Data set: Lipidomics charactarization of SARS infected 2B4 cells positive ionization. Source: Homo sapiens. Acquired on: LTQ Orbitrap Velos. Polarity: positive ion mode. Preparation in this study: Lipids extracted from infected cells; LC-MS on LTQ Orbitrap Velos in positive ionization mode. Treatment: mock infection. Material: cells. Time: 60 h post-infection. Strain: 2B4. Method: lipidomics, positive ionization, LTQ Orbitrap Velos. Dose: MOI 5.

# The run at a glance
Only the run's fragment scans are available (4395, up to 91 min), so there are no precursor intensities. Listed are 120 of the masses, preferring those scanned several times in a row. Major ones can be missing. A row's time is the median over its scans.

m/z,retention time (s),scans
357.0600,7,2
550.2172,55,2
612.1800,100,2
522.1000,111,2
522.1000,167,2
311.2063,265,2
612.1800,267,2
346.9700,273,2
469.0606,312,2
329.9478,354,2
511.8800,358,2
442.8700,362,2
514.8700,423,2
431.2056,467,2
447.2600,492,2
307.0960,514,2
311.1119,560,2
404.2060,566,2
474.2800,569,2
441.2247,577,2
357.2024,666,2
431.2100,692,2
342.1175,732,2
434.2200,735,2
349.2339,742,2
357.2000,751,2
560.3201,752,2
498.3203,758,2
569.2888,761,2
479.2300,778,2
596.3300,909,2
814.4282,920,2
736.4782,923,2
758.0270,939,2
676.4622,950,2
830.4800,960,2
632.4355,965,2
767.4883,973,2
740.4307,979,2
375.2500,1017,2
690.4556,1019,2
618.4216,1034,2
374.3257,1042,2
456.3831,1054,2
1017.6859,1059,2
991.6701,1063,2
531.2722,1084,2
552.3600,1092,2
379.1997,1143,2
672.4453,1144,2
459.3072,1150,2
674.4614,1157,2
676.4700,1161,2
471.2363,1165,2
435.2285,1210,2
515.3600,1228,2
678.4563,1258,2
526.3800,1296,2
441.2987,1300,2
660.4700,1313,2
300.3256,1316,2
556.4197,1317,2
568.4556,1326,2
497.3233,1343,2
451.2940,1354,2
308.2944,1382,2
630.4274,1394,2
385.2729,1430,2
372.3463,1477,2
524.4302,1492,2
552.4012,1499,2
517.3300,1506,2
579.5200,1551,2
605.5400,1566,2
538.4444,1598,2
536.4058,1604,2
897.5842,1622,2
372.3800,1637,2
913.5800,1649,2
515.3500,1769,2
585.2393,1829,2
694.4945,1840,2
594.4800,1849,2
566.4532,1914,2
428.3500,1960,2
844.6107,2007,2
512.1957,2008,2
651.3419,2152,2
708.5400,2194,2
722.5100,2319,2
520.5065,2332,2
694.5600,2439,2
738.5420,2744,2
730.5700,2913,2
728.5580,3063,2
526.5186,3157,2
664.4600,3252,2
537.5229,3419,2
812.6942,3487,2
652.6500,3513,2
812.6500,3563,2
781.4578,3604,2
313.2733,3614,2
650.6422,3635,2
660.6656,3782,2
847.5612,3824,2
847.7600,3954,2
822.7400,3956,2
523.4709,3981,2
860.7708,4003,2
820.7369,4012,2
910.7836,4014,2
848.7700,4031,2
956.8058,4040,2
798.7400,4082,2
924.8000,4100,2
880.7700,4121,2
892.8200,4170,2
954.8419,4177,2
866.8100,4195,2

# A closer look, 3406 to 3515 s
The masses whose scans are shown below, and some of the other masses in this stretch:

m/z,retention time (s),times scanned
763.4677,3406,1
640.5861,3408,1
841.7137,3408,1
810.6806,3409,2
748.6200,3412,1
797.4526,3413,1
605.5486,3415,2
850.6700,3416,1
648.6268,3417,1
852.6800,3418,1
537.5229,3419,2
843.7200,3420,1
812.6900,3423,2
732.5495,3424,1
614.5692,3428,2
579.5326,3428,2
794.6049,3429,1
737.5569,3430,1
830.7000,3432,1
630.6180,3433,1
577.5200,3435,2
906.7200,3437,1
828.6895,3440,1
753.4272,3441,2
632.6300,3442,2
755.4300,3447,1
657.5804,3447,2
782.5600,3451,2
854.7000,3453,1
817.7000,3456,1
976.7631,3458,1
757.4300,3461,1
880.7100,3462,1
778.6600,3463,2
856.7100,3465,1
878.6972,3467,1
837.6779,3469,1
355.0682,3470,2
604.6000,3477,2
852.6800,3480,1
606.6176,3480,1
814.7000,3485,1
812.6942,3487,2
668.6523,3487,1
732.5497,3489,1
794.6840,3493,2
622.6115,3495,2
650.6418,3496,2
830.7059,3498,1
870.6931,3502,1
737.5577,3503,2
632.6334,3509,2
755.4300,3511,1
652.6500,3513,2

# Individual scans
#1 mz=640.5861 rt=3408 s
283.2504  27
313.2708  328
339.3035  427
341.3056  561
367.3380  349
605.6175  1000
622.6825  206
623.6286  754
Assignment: Composition C39H78NO5+; not identified further. Some main peaks are unassigned, so the spectrum may be mixed.

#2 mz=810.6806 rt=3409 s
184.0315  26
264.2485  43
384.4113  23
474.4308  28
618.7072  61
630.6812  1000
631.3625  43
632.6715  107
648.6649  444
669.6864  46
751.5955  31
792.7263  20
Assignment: Best ion formula, uncertain: C48H92NO8+. This scan alone may not settle the call.

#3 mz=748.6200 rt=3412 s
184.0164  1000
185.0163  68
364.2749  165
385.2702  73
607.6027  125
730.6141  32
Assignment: Ion C42H87NO7P+, likely [M+H]+ of C42H86NO7P; structure open. (p = 0.91).
Annotated peaks:
  607.6027 C40H79O3+
  385.2702 C18H42O6P+
  184.0164 C7H7NO3P+

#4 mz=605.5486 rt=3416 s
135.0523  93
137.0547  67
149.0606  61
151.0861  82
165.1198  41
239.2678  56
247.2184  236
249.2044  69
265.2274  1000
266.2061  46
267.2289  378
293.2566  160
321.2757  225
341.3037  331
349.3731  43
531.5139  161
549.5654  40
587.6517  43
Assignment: Best ion formula, uncertain: C39H73O4+.

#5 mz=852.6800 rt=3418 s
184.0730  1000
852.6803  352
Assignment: Ion C50H95NO7P+, likely [M+H]+ of C50H94NO7P; structure open. (p = 0.88).
Annotated peaks:
  852.6803 C50H95NO7P+ precursor
  184.0730 C5H15NO4P+

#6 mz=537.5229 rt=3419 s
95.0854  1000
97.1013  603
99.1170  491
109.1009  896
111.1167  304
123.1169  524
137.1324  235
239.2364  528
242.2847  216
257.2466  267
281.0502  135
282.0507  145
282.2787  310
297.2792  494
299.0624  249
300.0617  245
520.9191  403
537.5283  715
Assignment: Low-mass fragments fit 137.1324 C10H17+, 123.1169 C9H15+, 111.1167 C8H15+, 109.1009 C8H13+, 99.1170 C7H15+, 97.1013 C7H13+, 95.0854 C7H11+. No formula scored well. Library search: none.

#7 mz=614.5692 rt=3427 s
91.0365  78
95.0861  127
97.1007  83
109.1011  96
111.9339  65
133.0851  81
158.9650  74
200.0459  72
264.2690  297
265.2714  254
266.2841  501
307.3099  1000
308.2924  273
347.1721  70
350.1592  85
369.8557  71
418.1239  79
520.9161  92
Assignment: Best ion formula, uncertain: C37H76NO5+. This scan alone may not settle the call.

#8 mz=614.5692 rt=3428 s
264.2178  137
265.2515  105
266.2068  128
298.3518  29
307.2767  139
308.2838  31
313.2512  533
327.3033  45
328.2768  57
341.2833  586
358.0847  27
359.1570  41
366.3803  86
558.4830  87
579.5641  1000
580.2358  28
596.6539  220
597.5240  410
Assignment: Best ion formula, uncertain: C37H76NO5+.

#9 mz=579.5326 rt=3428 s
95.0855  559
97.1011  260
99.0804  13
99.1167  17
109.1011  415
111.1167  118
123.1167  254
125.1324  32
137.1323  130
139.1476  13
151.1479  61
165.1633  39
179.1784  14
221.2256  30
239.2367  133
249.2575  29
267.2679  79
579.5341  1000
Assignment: Best ion formula, uncertain: C37H71O4+.
Annotated peaks:
  579.5341 C37H71O4+ precursor
  267.2679 C18H35O+
  249.2575 C18H33+
  239.2367 C16H31O+
  221.2256 C16H29+
  165.1633 C12H21+
  151.1479 C11H19+
  137.1323 C10H17+
  125.1324 C9H17+
  123.1167 C9H15+
  111.1167 C8H15+
  109.1011 C8H13+
  97.1011 C7H13+
  95.0855 C7H11+

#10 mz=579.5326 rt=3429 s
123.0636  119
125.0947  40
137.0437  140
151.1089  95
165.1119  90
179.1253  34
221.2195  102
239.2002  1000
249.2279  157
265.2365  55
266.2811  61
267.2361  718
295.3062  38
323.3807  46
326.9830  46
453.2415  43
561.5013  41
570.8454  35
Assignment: Composition C37H71O4+; not identified further. This scan alone may not settle the call.

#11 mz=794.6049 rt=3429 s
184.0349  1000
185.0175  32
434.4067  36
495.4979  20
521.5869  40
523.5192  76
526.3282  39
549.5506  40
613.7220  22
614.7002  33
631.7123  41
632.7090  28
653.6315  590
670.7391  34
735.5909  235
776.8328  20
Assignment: Best ion formula, uncertain: C46H85NO7P+. This scan alone may not settle the call.

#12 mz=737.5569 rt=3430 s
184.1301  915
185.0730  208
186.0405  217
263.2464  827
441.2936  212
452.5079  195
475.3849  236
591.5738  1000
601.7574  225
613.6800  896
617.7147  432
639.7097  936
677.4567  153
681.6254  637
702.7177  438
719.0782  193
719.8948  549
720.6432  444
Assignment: Best ion formula, uncertain: C42H78N2O6P+. This scan alone may not settle the call. Some main peaks are unassigned, so the spectrum may be mixed.

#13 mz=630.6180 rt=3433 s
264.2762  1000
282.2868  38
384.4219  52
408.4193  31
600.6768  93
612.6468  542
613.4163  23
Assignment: Best ion formula, uncertain: C42H80NO2+. This scan alone may not settle the call. Some main peaks are unassigned, so the spectrum may be mixed.

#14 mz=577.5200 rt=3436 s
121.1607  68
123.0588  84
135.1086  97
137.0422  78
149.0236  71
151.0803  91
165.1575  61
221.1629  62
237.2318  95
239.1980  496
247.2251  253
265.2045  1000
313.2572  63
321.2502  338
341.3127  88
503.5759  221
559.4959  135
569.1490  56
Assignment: Composition C37H69O4+; not identified further. This scan alone may not settle the call.

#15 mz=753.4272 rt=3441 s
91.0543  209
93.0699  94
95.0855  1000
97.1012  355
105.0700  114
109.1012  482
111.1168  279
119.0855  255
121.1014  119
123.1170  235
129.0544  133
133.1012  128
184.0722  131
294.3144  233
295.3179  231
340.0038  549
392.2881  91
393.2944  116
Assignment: Low-mass fragments fit 133.1012 C10H13+, 123.1170 C9H15+, 121.1014 C9H13+, 119.0855 C9H11+, 111.1168 C8H15+, 109.1012 C8H13+, 105.0700 C8H9+, 97.1012 C7H13+, 95.0855 C7H11+, 93.0699 C7H9+, 91.0543 C7H7+. Commonly read as 91.0543 (benzyl or tropylium), though other structures fit. No formula scored well. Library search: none.

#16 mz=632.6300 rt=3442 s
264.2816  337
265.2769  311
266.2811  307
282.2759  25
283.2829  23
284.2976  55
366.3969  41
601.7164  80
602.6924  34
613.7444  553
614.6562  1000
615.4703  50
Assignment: Best ion formula, uncertain: C42H82NO2+. This scan alone may not settle the call. Some main peaks are unassigned, so the spectrum may be mixed.

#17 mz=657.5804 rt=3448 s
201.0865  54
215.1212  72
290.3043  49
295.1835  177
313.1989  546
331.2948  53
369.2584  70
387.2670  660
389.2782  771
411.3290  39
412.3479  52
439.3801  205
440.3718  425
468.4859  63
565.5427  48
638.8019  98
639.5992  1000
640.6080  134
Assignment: Composition C43H77O4+; not identified further. This scan alone may not settle the call. Some main peaks are unassigned, so the spectrum may be mixed.

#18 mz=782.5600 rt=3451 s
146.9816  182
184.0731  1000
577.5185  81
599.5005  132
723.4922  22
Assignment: Best ion formula, uncertain: C42H82NNaO8P+. (p = 0.64).
Annotated peaks:
  146.9816 C2H5NaO4P+

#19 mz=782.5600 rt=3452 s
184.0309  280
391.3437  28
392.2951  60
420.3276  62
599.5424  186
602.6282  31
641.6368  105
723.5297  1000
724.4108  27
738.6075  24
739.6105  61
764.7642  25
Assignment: Tentatively the lipid PC 34:1 (C42H82NO8P, [M+Na]+). This scan alone may not settle the call. (p = 0.69).
Annotated peaks:
  599.5424 C40H71O3+
  420.3276 C29H42NO+
  392.2951 C27H38NO+

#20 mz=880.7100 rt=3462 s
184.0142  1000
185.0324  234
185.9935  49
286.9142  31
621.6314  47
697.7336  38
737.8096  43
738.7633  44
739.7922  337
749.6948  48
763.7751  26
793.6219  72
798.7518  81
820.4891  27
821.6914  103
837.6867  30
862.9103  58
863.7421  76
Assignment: Composition C52H99NO7P+; not identified further. This scan alone may not settle the call.

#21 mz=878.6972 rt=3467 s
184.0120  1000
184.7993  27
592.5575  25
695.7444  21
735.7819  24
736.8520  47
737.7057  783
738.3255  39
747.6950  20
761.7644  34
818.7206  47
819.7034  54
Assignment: Best ion formula, uncertain: C52H97NO7P+. This scan alone may not settle the call. (p = 0.70)

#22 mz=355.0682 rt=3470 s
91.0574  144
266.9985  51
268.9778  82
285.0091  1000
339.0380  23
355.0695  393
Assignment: Likely siloxane background ion. (p = 0.95)

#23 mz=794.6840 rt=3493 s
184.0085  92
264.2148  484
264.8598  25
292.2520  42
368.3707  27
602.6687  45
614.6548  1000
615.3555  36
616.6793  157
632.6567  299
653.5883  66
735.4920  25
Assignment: Composition C48H92NO7+; not identified further. This scan alone may not settle the call.

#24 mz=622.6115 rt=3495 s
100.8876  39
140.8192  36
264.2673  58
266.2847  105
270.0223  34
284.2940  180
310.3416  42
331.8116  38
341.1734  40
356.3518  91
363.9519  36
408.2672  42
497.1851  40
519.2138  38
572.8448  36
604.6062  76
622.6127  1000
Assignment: Likely the lipid Cer 40:1;O2 (C40H79NO3, [M+H]+).

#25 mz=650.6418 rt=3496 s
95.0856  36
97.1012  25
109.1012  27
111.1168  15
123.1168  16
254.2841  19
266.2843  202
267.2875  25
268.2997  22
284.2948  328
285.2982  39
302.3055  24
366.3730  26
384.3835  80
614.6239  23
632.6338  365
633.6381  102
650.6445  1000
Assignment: Composition C42H84NO3+; not identified further. (p = 1.00).
Annotated peaks:
  650.6445 C42H84NO3+ precursor
  632.6338 C42H82NO2+ (loss of H2O)
  614.6239 C42H80NO+ (loss of 2 H2O)
  384.3835 C24H50NO2+
  366.3730 C24H48NO+
  302.3055 C18H40NO2+
  284.2948 C18H38NO+
  268.2997 C18H38N+
  266.2843 C18H36N+
  254.2841 C17H36N+
  123.1168 C9H15+
  111.1168 C8H15+
  109.1012 C8H13+
  97.1012 C7H13+
  95.0856 C7H11+

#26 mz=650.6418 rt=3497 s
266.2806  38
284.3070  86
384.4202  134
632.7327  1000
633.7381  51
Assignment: Composition C42H84NO3+; not identified further. This scan alone may not settle the call.

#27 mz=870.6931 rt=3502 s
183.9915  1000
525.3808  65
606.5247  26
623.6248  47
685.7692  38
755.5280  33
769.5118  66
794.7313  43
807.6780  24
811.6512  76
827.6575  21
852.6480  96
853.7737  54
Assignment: Tentatively the lipid PC 42:2 (C50H97NO8P, [M]+). (p = 0.58).
Annotated peaks:
  183.9915 C7H5O4P+•

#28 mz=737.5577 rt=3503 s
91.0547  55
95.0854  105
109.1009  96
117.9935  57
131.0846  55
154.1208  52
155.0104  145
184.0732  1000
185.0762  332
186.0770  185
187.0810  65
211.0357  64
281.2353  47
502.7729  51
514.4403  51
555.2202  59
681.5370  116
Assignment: Likely the lipid SM 37:5;O2 (C42H77N2O6P, [M+H]+). (p = 0.75).
Annotated peaks:
  184.0732 C5H15NO4P+
  155.0104 C3H8O5P+
  131.0846 C10H11+
  109.1009 C8H13+
  95.0854 C7H11+
  91.0547 C7H7+

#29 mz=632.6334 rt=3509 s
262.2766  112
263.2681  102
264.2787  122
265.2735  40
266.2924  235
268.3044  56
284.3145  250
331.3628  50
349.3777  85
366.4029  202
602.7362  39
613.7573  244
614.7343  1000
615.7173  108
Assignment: Composition C42H82NO2+; not identified further. This scan alone may not settle the call.

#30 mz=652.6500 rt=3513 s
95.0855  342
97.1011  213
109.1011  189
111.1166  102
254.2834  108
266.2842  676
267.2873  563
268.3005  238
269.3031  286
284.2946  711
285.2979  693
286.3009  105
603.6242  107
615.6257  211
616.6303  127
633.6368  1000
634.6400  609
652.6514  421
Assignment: Best ion formula, uncertain: C42H84NO3+. What was isolated is the M+2 isotope of that ion.

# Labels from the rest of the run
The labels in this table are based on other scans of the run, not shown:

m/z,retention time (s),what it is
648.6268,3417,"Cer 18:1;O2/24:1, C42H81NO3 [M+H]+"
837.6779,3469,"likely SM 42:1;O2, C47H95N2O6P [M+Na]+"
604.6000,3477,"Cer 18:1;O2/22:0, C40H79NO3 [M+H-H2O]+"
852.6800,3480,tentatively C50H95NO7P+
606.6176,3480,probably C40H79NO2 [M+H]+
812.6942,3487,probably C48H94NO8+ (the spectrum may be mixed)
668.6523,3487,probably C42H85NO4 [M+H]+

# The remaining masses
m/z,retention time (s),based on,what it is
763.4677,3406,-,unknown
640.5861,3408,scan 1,probably C39H78NO5+ (the spectrum may be mixed)
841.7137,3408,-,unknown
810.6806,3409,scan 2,tentatively C48H92NO8+
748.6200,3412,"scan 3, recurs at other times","probably C42H86NO7P [M+H]+ (perhaps background, or a peak's tail)"
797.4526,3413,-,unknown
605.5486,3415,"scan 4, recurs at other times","tentatively C39H73O4+ (perhaps background, or a peak's tail)"
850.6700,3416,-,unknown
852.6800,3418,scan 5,probably C50H94NO7P [M+H]+
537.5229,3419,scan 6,unknown
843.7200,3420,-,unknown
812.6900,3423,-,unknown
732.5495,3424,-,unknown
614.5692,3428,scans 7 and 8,tentatively C37H76NO5+
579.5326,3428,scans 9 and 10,tentatively C37H71O4+
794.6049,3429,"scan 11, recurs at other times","tentatively C46H85NO7P+ (perhaps background, or a peak's tail)"
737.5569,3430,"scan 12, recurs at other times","tentatively C42H78N2O6P+ (the spectrum may be mixed) (perhaps background, or a peak's tail)"
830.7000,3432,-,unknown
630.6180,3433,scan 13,tentatively C42H80NO2+ (the spectrum may be mixed)
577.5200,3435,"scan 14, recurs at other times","probably C37H69O4+ (perhaps background, or a peak's tail)"
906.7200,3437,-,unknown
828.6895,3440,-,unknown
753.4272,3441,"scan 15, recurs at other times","unknown (perhaps background, or a peak's tail)"
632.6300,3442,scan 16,tentatively C42H82NO2+ (the spectrum may be mixed)
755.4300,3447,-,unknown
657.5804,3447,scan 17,probably C43H77O4+ (the spectrum may be mixed)
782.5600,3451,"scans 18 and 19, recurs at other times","tentatively PC 34:1, C42H82NO8P [M+Na]+ (perhaps background, or a peak's tail)"
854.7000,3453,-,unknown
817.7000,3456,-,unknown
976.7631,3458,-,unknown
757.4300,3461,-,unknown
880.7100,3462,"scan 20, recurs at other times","probably C52H99NO7P+ (perhaps background, or a peak's tail)"
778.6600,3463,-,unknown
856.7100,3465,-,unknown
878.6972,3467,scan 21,tentatively C52H97NO7P+
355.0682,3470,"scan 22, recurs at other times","probably a siloxane background ion (perhaps background, or a peak's tail)"
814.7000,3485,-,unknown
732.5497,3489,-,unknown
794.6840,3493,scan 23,probably C48H92NO7+
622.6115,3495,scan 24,"likely Cer 40:1;O2, C40H79NO3 [M+H]+"
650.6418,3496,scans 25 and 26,C42H84NO3+
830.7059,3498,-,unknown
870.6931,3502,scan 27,"tentatively PC 42:2, C50H97NO8P [M]+"
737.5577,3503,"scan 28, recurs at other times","likely SM 37:5;O2, C42H77N2O6P [M+H]+ (perhaps background, or a peak's tail)"
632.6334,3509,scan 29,probably C42H82NO2+
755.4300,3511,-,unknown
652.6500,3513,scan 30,perhaps an isotope peak of C42H84NO3+